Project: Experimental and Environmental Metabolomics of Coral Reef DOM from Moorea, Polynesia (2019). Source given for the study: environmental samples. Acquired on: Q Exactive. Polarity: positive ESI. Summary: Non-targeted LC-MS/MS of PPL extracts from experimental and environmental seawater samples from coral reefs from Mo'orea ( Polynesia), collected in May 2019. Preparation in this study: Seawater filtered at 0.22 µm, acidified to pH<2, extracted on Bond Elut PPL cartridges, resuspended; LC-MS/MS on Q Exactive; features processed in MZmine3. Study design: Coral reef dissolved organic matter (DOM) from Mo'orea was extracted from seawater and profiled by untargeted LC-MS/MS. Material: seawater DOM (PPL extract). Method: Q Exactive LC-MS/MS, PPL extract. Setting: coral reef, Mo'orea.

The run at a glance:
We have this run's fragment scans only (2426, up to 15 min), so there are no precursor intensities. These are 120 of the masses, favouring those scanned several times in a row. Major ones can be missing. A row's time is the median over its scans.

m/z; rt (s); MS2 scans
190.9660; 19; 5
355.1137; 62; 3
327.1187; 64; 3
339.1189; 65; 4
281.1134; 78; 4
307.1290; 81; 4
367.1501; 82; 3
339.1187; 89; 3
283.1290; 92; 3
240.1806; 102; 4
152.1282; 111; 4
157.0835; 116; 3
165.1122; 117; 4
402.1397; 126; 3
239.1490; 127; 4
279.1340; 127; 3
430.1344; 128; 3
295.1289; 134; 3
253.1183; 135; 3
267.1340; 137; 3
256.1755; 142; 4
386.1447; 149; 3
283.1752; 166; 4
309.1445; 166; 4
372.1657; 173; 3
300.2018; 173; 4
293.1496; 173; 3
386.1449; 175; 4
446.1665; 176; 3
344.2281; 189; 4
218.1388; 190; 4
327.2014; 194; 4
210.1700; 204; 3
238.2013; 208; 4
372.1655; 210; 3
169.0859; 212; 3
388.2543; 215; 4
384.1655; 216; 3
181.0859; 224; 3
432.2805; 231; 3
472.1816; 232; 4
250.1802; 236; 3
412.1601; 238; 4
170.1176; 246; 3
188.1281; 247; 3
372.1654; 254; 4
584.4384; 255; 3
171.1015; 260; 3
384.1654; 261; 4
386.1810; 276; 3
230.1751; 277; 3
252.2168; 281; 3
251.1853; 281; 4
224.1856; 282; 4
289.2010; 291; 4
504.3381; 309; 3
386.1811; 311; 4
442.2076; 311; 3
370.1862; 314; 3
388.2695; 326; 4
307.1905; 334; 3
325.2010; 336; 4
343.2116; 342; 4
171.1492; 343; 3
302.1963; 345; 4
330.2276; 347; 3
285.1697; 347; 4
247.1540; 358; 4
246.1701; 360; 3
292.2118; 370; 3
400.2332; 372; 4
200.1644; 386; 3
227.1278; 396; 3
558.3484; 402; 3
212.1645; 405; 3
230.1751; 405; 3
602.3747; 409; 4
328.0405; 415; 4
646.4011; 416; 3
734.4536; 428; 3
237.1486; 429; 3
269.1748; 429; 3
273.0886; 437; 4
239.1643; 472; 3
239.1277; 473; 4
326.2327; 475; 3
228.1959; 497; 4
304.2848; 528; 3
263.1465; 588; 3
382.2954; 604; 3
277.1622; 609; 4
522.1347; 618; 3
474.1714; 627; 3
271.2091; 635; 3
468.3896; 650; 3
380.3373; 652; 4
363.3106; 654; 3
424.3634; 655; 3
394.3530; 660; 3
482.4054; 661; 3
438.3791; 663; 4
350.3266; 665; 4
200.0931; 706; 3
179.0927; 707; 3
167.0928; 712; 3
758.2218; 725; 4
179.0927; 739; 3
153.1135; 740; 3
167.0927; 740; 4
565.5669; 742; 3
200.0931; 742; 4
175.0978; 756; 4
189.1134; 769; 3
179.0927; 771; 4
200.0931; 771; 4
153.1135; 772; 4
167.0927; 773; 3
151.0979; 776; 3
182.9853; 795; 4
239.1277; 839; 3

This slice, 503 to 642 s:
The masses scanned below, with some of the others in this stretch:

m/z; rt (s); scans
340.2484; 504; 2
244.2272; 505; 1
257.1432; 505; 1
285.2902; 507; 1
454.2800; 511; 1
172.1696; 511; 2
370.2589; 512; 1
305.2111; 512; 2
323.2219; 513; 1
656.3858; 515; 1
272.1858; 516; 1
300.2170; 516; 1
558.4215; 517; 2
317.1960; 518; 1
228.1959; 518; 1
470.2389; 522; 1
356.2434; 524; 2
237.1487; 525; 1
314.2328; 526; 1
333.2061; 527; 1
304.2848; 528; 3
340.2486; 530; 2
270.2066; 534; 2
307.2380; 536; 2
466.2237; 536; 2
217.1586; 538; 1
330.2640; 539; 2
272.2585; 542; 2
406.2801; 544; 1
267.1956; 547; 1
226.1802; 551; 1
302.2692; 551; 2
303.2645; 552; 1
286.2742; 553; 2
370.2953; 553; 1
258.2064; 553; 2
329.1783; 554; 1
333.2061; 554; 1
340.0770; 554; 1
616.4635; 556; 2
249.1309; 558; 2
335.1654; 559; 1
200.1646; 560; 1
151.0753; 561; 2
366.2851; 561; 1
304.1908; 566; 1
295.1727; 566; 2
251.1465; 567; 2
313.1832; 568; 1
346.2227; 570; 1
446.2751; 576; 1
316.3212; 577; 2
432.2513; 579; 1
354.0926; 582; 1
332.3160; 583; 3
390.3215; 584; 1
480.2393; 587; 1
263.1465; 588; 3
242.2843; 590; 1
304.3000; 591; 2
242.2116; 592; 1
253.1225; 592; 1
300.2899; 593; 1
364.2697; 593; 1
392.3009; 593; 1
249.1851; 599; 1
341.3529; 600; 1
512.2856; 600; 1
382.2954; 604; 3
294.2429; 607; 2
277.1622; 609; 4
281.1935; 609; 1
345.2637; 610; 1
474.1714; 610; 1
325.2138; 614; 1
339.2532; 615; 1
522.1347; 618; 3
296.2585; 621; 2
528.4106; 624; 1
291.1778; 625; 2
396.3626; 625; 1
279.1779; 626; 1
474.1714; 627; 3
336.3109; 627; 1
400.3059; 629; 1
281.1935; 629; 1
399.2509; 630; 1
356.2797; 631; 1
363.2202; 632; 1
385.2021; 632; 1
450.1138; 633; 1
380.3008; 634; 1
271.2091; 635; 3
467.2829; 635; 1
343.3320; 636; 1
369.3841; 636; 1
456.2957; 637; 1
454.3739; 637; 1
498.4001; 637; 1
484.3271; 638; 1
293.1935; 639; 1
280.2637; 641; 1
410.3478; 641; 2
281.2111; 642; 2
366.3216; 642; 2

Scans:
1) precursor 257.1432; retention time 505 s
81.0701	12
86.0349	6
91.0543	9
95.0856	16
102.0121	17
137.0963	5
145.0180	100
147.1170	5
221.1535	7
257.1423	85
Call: Likely formula C11H20N4OS ([M+H]+, ion C11H21N4OS+).
Peak assignments:
  257.1423: C11H21N4OS+ (precursor)
  137.0963: C9H13O+
  95.0856: C7H11+
  91.0543: C7H7+
  81.0701: C6H9+

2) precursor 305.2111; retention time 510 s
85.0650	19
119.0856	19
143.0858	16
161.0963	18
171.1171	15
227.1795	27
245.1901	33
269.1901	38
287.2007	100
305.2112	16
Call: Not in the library, but it fragments like 3,8,12,16-tetramethyl-7,18-dioxatricyclo[13.3.0.06,8]octadeca-2,11,15-trien-17-one (CC1=CCCC2(C)OC2CCC(C)=CC2OC(=O)C(C)=C2CC1) offset by -12.0000 = -C. So [M+H]+ of C19H28O3. Treat the relationship as a lead only.
Peak assignments:
  305.2112: C19H29O3+ (precursor)
  287.2007: C19H27O2+ loss of H2O
  269.1901: C19H25O+ loss of 2 H2O
  245.1901: C17H25O+ loss of C2H4O2
  227.1795: C17H23+ loss of C2H6O3
  171.1171: C13H15+
  161.0963: C11H13O+
  119.0856: C9H11+
  85.0650: C5H9O+

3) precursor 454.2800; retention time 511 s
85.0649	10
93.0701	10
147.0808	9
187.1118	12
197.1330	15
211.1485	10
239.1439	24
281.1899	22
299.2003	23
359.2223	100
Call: Likely formula C24H36O7 ([M+NH4]+, ion C24H40NO7+).
Peak assignments:
  359.2223: C22H31O4+
  239.1439: C17H19O+
  211.1485: C16H19+
  197.1330: C15H17+
  187.1118: C13H15O+
  147.0808: C10H11O+
  93.0701: C7H9+
  85.0649: C5H9O+

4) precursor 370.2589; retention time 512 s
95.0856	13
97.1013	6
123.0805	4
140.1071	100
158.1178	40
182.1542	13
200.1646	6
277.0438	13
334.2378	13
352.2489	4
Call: Likely formula C20H35NO5 ([M+H]+, ion C20H36NO5+).
Peak assignments:
  352.2489: C20H34NO4+ loss of H2O
  334.2378: C20H32NO3+ loss of 2 H2O
  200.1646: C11H22NO2+
  182.1542: C11H20NO+
  158.1178: C8H16NO2+
  140.1071: C8H14NO+
  123.0805: C8H11O+
  97.1013: C7H13+
  95.0856: C7H11+

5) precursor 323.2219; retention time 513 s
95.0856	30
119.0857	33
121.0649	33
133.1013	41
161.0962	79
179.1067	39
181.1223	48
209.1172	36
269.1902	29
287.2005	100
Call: Likely formula C19H30O4 ([M+H]+, ion C19H31O4+).
Peak assignments:
  287.2005: C19H27O2+ loss of 2 H2O
  269.1902: C19H25O+ loss of 3 H2O
  209.1172: C12H17O3+
  181.1223: C11H17O2+
  179.1067: C11H15O2+
  161.0962: C11H13O+
  133.1013: C10H13+
  121.0649: C8H9O+
  119.0857: C9H11+
  95.0856: C7H11+

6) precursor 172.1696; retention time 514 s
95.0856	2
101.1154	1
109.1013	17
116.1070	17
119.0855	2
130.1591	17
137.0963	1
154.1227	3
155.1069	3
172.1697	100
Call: Likely formula C10H21NO ([M+H]+, ion C10H22NO+).
Candidates for C10H21NO [M+H]+, with the chance of each:
  N,N-Dibutylacetamide, CCCCN(CCCC)C(C)=O (0.14)
  not listed (0.86)
Peak assignments:
  172.1697: C10H22NO+ (precursor)
  130.1591: C8H20N+ loss of C2H2O
  116.1070: C6H14NO+ loss of C4H8
  109.1013: C8H13+
  95.0856: C7H11+

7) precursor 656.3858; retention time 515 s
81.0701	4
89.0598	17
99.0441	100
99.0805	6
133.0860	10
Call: Likely formula C30H54O14 ([M+NH4]+, ion C30H58NO14+). Class: Carboxylic acids and derivatives.
Peak assignments:
  133.0860: C6H13O3+
  99.0805: C6H11O+
  99.0441: C5H7O2+
  89.0598: C4H9O2+
  81.0701: C6H9+

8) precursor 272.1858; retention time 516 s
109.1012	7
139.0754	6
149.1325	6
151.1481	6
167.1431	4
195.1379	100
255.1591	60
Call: Ion formula C14H26NO4+; adduct and structure open.
Peak assignments:
  255.1591: C14H23O4+ loss of NH3
  195.1379: C12H19O2+ loss of C2H7NO2
  167.1431: C11H19O+
  151.1481: C11H19+
  149.1325: C11H17+
  139.0754: C8H11O2+
  109.1012: C8H13+

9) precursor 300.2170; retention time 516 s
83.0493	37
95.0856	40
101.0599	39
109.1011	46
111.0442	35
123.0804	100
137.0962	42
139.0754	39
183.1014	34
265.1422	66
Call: Likely formula C16H26O4 ([M+NH4]+, ion C16H30NO4+).
Peak assignments:
  183.1014: C10H15O3+
  139.0754: C8H11O2+
  137.0962: C9H13O+
  123.0804: C8H11O+
  111.0442: C6H7O2+
  109.1011: C8H13+
  101.0599: C5H9O2+
  95.0856: C7H11+
  83.0493: C5H7O+

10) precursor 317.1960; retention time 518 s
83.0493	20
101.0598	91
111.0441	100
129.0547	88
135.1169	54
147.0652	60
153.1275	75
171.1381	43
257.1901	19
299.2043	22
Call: Likely formula C16H28O6 ([M+H]+, ion C16H29O6+).
Peak assignments:
  171.1381: C10H19O2+
  153.1275: C10H17O+
  147.0652: C6H11O4+
  135.1169: C10H15+
  129.0547: C6H9O3+
  111.0441: C6H7O2+
  101.0598: C5H9O2+
  83.0493: C5H7O+

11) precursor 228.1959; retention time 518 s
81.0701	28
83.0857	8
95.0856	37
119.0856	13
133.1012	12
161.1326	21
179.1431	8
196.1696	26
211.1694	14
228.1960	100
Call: Ion formula C13H26NO2+; adduct and structure open.
Peak assignments:
  228.1960: C13H26NO2+ (precursor)
  211.1694: C13H23O2+ loss of NH3
  196.1696: C12H22NO+ loss of CH4O
  179.1431: C12H19O+
  161.1326: C12H17+
  133.1012: C10H13+
  119.0856: C9H11+
  95.0856: C7H11+
  83.0857: C6H11+
  81.0701: C6H9+

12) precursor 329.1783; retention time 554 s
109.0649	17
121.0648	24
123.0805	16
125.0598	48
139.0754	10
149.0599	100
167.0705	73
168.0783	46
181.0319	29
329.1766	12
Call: The ion is best explained as C17H29O4S+.
Peak assignments:
  329.1766: C17H29O4S+ (precursor)
  181.0319: C9H9O2S+
  168.0783: C9H12O3+•
  167.0705: C9H11O3+
  149.0599: C9H9O2+
  139.0754: C8H11O2+
  125.0598: C7H9O2+
  123.0805: C8H11O+
  121.0648: C8H9O+
  109.0649: C7H9O+

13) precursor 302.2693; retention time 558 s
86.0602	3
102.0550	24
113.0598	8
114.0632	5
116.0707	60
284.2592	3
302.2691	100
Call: [M+H]+ of C17H35NO3; probably CCCCCCCCCCCCCNC(C(=O)O)C(C)O or a near isomer.
Peak assignments:
  302.2691: C17H36NO3+ (precursor)
  284.2592: C17H34NO2+ loss of H2O
  116.0707: C5H10NO2+
  113.0598: C6H9O2+
  102.0550: C4H8NO2+
  86.0602: C4H8NO+

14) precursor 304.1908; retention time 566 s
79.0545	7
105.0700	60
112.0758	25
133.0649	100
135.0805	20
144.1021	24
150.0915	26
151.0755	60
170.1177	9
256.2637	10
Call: Ion formula C18H26NO3+; adduct and structure open.
Peak assignments:
  170.1177: C9H16NO2+
  151.0755: C9H11O2+
  150.0915: C9H12NO+
  144.1021: C7H14NO2+
  135.0805: C9H11O+
  133.0649: C9H9O+
  112.0758: C6H10NO+
  105.0700: C8H9+
  79.0545: C6H7+

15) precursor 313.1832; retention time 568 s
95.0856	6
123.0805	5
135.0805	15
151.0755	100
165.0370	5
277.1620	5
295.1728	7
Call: Best ion formula, uncertain: C17H29O3S+.
Peak assignments:
  295.1728: C17H27O2S+ loss of H2O
  277.1620: C17H25OS+ loss of 2 H2O
  165.0370: C9H9OS+
  151.0755: C9H11O2+
  135.0805: C9H11O+
  123.0805: C8H11O+
  95.0856: C7H11+

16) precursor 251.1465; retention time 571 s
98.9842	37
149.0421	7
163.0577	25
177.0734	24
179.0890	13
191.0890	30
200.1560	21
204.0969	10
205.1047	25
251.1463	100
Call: Best ion formula, uncertain: C15H23OS+. This scan alone may not settle the call.
Peak assignments:
  251.1463: C15H23OS+ (precursor)
  205.1047: C13H17S+ loss of C2H6O
  204.0969: C13H16S+•
  200.1560: C15H20+•
  191.0890: C12H15S+ loss of C3H8O
  179.0890: C11H15S+ loss of C4H8O
  177.0734: C11H13S+ loss of C4H10O
  163.0577: C10H11S+ loss of C5H12O
  149.0421: C9H9S+

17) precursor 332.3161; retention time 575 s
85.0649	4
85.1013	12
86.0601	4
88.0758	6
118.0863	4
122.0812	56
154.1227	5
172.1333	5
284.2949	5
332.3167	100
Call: Best ion formula, uncertain: C19H42NO3+.
Peak assignments:
  332.3167: C19H42NO3+ (precursor)
  284.2949: C18H38NO+ loss of CH4O2
  172.1333: C9H18NO2+
  154.1227: C9H16NO+
  122.0812: C4H12NO3+
  118.0863: C5H12NO2+
  88.0758: C4H10NO+
  86.0601: C4H8NO+
  85.1013: C6H13+
  85.0649: C5H9O+

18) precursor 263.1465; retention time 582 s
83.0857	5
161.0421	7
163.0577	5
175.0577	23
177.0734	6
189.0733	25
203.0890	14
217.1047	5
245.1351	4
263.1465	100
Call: Likely formula C16H22OS ([M+H]+, ion C16H23OS+).
Candidates for C16H22OS [M+H]+, with the chance of each:
  CC1(C)CCCC2(C)c3ccccc3S(=O)CC12 (in silico) (0.11)
  not listed (0.89)
Peak assignments:
  263.1465: C16H23OS+ (precursor)
  245.1351: C16H21S+ loss of H2O
  217.1047: C14H17S+ loss of C2H6O
  203.0890: C13H15S+ loss of C3H8O
  189.0733: C12H13S+ loss of C4H10O
  177.0734: C11H13S+ loss of C5H10O
  175.0577: C11H11S+ loss of C5H12O
  163.0577: C10H11S+
  161.0421: C10H9S+
  83.0857: C6H11+

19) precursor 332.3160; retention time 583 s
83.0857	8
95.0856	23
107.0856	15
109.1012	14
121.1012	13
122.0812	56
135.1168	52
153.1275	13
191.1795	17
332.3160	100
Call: Best ion formula, uncertain: C19H42NO3+. This scan alone may not settle the call.
Peak assignments:
  332.3160: C19H42NO3+ (precursor)
  153.1275: C10H17O+
  135.1168: C10H15+
  122.0812: C4H12NO3+
  121.1012: C9H13+
  109.1012: C8H13+
  107.0856: C8H11+
  95.0856: C7H11+
  83.0857: C6H11+

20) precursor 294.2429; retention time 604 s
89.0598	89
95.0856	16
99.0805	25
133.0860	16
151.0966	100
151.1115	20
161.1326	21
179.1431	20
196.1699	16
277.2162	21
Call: Ion formula C18H32NO2+; adduct and structure open.
Peak assignments:
  277.2162: C18H29O2+ loss of NH3
  196.1699: C12H22NO+ loss of C6H10O
  179.1431: C12H19O+
  161.1326: C12H17+
  151.1115: C10H15O+
  99.0805: C6H11O+
  95.0856: C7H11+

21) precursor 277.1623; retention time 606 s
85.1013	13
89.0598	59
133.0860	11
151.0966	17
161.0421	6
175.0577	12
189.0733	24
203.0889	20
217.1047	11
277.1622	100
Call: Best ion formula, uncertain: C17H25OS+. This scan alone may not settle the call.

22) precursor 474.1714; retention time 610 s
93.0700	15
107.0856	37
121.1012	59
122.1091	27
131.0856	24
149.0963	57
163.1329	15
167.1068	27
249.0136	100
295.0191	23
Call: Fragments with one fitting formula: 167.1068 C10H15O2+, 163.1329 C8H19O3+, 149.0963 C10H13O+, 131.0856 C10H11+, 121.1012 C9H13+, 107.0856 C8H11+, 93.0700 C7H9+. Ranked ion formulas (unconfirmed): C19H28N3O11+, score 0.38.

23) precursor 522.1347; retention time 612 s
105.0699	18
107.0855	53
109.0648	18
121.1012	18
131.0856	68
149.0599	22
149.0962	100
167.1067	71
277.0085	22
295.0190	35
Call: Fragments with one fitting formula: 149.0962 C10H13O+, 131.0856 C10H11+, 121.1012 C9H13+, 109.0648 C7H9O+, 107.0855 C8H11+, 105.0699 C8H9+. Ranked ion formulas (unconfirmed): C18H30NNaO13P+, score 0.18.

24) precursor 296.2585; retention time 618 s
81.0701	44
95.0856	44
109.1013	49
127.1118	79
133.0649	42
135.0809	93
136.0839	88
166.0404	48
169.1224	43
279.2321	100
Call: Likely formula C18H30O2 ([M+NH4]+, ion C18H34NO2+).
Peak assignments:
  279.2321: C18H31O2+ loss of NH3
  169.1224: C10H17O2+
  135.0809: C9H11O+
  133.0649: C9H9O+
  127.1118: C8H15O+
  109.1013: C8H13+
  95.0856: C7H11+
  81.0701: C6H9+

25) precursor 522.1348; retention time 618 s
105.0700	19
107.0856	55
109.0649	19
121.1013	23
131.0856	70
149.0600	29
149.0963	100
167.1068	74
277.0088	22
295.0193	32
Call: Fragments with one fitting formula: 167.1068 C10H15O2+, 149.0963 C10H13O+, 131.0856 C10H11+, 121.1013 C9H13+, 109.0649 C7H9O+, 107.0856 C8H11+, 105.0700 C8H9+.

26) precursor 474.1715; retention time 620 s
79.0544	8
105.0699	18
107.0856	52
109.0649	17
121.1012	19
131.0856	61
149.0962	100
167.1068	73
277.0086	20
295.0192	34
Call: Fragments with one fitting formula: 167.1068 C10H15O2+, 149.0962 C10H13O+, 131.0856 C10H11+, 121.1012 C9H13+, 109.0649 C7H9O+, 107.0856 C8H11+, 105.0699 C8H9+, 79.0544 C6H7+.

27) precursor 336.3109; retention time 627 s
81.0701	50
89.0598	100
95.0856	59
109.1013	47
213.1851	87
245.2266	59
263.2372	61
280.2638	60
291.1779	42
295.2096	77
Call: Likely formula C18H38O4 ([M+NH4]+, ion C18H42NO4+).
Peak assignments:
  109.1013: C8H13+
  95.0856: C7H11+
  81.0701: C6H9+

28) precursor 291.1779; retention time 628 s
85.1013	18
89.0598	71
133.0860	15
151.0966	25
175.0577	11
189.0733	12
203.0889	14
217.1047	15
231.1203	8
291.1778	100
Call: Best ion formula, uncertain: C18H27OS+. This scan alone may not settle the call.

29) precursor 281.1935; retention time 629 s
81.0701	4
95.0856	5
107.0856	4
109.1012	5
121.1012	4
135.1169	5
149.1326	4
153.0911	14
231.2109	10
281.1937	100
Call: Fragments with one fitting formula: 149.1326 C11H17+, 135.1169 C10H15+, 121.1012 C9H13+, 109.1012 C8H13+, 107.0856 C8H11+, 95.0856 C7H11+, 81.0701 C6H9+.

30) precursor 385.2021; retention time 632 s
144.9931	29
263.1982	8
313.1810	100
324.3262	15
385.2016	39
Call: Best ion formula, uncertain: C18H34NaO5S+.
Candidates for C18H34O5S [M+Na]+, with the chance of each:
  CCCCCCCCCCCCOC(=O)CCS(=O)CCC(=O)O (in silico) (0.13)
  not listed (0.87)
Peak assignments:
  385.2016: C18H34NaO5S+ (precursor)
  313.1810: C15H30NaO3S+ loss of C3H4O2
  263.1982: C15H28NaO2+
  144.9931: C3H6NaO3S+

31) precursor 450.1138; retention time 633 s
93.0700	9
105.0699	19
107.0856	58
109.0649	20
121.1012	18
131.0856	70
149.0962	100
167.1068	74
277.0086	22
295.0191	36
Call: Fragments with one fitting formula: 167.1068 C10H15O2+, 149.0962 C10H13O+, 131.0856 C10H11+, 121.1012 C9H13+, 109.0649 C7H9O+, 107.0856 C8H11+, 105.0699 C8H9+, 93.0700 C7H9+. Ranked ion formulas (unconfirmed): C28H17FNO4+, score 0.51.

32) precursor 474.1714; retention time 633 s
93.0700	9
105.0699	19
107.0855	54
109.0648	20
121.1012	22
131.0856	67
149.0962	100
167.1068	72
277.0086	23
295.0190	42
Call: Fragments with one fitting formula: 167.1068 C10H15O2+, 149.0962 C10H13O+, 131.0856 C10H11+, 121.1012 C9H13+, 109.0648 C7H9O+, 107.0855 C8H11+, 105.0699 C8H9+, 93.0700 C7H9+. Ranked ion formulas (unconfirmed): C31H24NO4+, score 0.09.

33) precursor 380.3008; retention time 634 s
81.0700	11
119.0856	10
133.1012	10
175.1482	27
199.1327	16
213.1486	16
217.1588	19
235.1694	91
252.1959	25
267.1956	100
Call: Likely formula C19H38O6 ([M+NH4]+, ion C19H42NO6+). This scan alone may not settle the call.
Peak assignments:
  267.1956: C16H27O3+
  199.1327: C11H19O3+
  175.1482: C13H19+
  133.1012: C10H13+
  119.0856: C9H11+
  81.0700: C6H9+

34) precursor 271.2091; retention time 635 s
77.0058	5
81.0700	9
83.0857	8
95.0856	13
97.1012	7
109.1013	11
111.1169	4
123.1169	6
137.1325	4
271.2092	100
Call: Likely formula C16H30OS ([M+H]+, ion C16H31OS+).
Peak assignments:
  271.2092: C16H31OS+ (precursor)
  137.1325: C10H17+
  123.1169: C9H15+
  111.1169: C8H15+
  109.1013: C8H13+
  97.1012: C7H13+
  95.0856: C7H11+
  83.0857: C6H11+
  81.0700: C6H9+
  77.0058: C2H5OS+

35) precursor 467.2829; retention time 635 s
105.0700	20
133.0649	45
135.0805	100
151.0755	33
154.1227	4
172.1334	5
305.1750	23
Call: Fragments with one fitting formula: 172.1334 C9H18NO2+, 151.0755 C9H11O2+, 135.0805 C9H11O+, 105.0700 C8H9+.

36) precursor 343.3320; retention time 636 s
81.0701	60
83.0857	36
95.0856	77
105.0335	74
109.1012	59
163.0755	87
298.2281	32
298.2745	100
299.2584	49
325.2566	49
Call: Best ion formula, uncertain: C20H43N2O2+. This spectrum alone may not be enough to confirm it.
Peak assignments:
  298.2745: C18H36NO2+ loss of C2H7N
  109.1012: C8H13+
  95.0856: C7H11+
  83.0857: C6H11+
  81.0701: C6H9+

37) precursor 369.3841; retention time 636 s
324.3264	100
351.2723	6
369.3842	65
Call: [M+H]+ of C23H48N2O; probably Stearamidopropyl dimethylamine, CCCCCCCCCCCCCCCCCC(=O)NCCCN(C)C or a near isomer.
Peak assignments:
  369.3842: C23H49N2O+ (precursor)
  324.3264: C21H42NO+ loss of C2H7N

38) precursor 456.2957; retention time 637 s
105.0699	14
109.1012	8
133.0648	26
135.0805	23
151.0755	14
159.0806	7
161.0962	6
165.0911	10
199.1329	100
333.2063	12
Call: Best ion formula, uncertain: C24H42NO7+. This scan alone may not settle the call.
Peak assignments:
  199.1329: C11H19O3+
  165.0911: C10H13O2+
  161.0962: C11H13O+
  159.0806: C11H11O+
  151.0755: C9H11O2+
  135.0805: C9H11O+
  133.0648: C9H9O+
  109.1012: C8H13+
  105.0699: C8H9+

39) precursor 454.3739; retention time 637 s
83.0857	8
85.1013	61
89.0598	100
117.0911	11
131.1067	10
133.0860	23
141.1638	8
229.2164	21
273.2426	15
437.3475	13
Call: [M+NH4]+ of C23H48O7; a weak lead is CCCCCCCCCCCOCCOCCOCCOCCOCCOCCO or something close to it. Class: Organooxygen compounds.
Peak assignments:
  437.3475: C23H49O7+ loss of NH3
  229.2164: C14H29O2+
  141.1638: C10H21+
  133.0860: C6H13O3+
  131.1067: C7H15O2+
  117.0911: C6H13O2+
  89.0598: C4H9O2+
  85.1013: C6H13+
  83.0857: C6H11+

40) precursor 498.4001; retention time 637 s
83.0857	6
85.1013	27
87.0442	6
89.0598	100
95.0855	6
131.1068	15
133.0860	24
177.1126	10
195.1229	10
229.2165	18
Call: [M+NH4]+ of C25H52O8; a weak lead is CCCCCCCCCCCOCCOCCOCCOCCOCCOCCOCCO or something close to it. Class: Organooxygen compounds.
Peak assignments:
  229.2165: C14H29O2+
  195.1229: C8H19O5+
  177.1126: C8H17O4+
  133.0860: C6H13O3+
  131.1068: C7H15O2+
  95.0855: C7H11+
  89.0598: C4H9O2+
  87.0442: C4H7O2+
  85.1013: C6H13+
  83.0857: C6H11+

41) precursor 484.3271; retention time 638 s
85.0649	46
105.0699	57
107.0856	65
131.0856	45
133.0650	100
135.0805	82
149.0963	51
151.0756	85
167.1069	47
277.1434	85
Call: Best ion formula, uncertain: C26H46NO7+.
Peak assignments:
  167.1069: C10H15O2+
  151.0756: C9H11O2+
  149.0963: C10H13O+
  135.0805: C9H11O+
  133.0650: C9H9O+
  131.0856: C10H11+
  107.0856: C8H11+
  105.0699: C8H9+
  85.0649: C5H9O+

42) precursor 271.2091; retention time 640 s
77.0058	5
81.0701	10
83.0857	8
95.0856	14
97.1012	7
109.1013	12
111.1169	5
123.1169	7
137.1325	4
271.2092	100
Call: Likely formula C16H30OS ([M+H]+, ion C16H31OS+).
Peak assignments:
  271.2092: C16H31OS+ (precursor)
  137.1325: C10H17+
  123.1169: C9H15+
  111.1169: C8H15+
  109.1013: C8H13+
  97.1012: C7H13+
  95.0856: C7H11+
  83.0857: C6H11+
  81.0701: C6H9+
  77.0058: C2H5OS+

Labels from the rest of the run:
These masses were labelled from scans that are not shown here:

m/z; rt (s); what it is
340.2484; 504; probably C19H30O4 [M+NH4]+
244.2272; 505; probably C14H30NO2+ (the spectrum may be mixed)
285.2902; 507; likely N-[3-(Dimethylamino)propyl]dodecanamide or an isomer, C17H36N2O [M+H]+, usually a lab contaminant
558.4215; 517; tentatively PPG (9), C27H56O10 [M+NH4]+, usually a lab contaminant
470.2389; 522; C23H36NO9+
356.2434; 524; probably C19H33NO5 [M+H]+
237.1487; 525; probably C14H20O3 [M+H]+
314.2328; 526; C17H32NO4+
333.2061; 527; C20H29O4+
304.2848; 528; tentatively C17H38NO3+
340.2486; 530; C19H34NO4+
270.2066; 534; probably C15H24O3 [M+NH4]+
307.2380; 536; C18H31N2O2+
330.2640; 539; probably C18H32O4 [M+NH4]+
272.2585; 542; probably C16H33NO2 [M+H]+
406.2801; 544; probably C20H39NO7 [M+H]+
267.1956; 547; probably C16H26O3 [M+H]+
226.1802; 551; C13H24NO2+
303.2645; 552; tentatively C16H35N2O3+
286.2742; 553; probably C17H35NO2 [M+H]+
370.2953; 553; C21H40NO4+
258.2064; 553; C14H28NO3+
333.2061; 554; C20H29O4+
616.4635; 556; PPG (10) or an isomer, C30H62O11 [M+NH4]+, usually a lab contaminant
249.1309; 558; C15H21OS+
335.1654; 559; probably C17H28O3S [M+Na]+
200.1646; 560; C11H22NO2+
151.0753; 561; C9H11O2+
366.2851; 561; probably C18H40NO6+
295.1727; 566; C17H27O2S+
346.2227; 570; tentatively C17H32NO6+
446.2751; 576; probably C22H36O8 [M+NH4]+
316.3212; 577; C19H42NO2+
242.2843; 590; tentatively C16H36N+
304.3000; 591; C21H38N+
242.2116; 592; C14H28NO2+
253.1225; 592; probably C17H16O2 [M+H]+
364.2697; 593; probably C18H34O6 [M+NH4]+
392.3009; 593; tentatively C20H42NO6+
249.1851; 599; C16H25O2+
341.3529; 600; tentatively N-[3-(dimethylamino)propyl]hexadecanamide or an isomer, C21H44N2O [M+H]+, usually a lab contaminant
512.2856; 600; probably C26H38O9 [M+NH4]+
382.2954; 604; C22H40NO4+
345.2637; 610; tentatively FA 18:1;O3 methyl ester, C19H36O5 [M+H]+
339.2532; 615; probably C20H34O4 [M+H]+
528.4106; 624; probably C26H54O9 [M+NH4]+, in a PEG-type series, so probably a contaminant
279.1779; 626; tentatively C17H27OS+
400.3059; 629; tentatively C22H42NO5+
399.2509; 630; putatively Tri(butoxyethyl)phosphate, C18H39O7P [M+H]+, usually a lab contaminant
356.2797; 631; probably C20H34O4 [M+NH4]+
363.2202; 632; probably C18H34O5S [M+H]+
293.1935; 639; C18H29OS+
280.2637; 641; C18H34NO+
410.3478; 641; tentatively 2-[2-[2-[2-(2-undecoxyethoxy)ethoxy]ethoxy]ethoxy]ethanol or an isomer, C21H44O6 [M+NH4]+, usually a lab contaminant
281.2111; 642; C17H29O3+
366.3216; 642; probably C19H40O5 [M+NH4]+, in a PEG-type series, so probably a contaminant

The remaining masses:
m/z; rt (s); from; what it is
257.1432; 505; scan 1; probably C11H20N4OS [M+H]+
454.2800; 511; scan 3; probably C24H36O7 [M+NH4]+
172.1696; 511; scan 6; probably C10H21NO [M+H]+
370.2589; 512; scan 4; probably C20H35NO5 [M+H]+
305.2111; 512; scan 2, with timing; probably [M+H-H2O]+ of the molecule that gives 323.2219 (C19H30O4)
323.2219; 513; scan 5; probably C19H30O4 [M+H]+
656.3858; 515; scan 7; probably C30H54O14 [M+NH4]+
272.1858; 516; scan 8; C14H26NO4+
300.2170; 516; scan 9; probably C16H26O4 [M+NH4]+
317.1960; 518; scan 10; probably C16H28O6 [M+H]+
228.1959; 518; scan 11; C13H26NO2+
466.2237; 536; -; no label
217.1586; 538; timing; probably [M+H-2H2O]+ of the molecule that gives 270.2066 (C15H24O3)
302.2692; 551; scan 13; likely CCCCCCCCCCCCCNC(C(=O)O)C(C)O or an isomer, C17H35NO3 [M+H]+
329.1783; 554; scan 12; C17H29O4S+
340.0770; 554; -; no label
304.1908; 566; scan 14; C18H26NO3+
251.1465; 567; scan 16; tentatively C15H23OS+
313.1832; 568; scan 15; tentatively C17H29O3S+
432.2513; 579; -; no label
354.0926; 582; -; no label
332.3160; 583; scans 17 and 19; tentatively C19H42NO3+
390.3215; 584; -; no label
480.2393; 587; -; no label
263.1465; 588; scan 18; probably C16H22OS [M+H]+
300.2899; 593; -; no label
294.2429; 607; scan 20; C18H32NO2+
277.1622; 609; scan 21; tentatively C17H25OS+
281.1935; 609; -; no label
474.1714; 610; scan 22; no label
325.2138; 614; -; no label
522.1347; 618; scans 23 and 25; no label
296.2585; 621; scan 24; probably C18H30O2 [M+NH4]+
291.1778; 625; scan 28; tentatively C18H27OS+
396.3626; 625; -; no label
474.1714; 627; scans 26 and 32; no label
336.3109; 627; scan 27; probably C18H38O4 [M+NH4]+, in a PEG-type series, so probably a contaminant
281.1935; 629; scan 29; no label
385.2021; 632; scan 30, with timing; probably [M+Na]+ of the molecule that gives 363.2202 (C18H34O5S)
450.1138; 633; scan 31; no label
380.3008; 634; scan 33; probably C19H38O6 [M+NH4]+
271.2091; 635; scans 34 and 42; probably C16H30OS [M+H]+
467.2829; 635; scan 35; no label
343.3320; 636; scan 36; tentatively C20H43N2O2+
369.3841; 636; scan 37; likely Stearamidopropyl dimethylamine or an isomer, C23H48N2O [M+H]+, usually a lab contaminant
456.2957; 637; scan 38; tentatively C24H42NO7+
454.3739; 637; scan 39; tentatively CCCCCCCCCCCOCCOCCOCCOCCOCCOCCO or an isomer, C23H48O7 [M+NH4]+, usually a lab contaminant
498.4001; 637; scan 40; tentatively CCCCCCCCCCCOCCOCCOCCOCCOCCOCCOCCO or an isomer, C25H52O8 [M+NH4]+, usually a lab contaminant
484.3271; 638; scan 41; tentatively C26H46NO7+

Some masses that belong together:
- At 513 s, 2 masses probably come from one molecule, C19H30O4: 323.2219 [M+H]+ and 305.2111 [M+H-H2O]+.
- At 534 s, 2 masses probably come from one molecule, C15H24O3: 270.2066 [M+NH4]+ and 217.1586 [M+H-2H2O]+.
- At 632 s, 2 masses probably come from one molecule, C18H34O5S: 363.2202 [M+H]+ and 385.2021 [M+Na]+.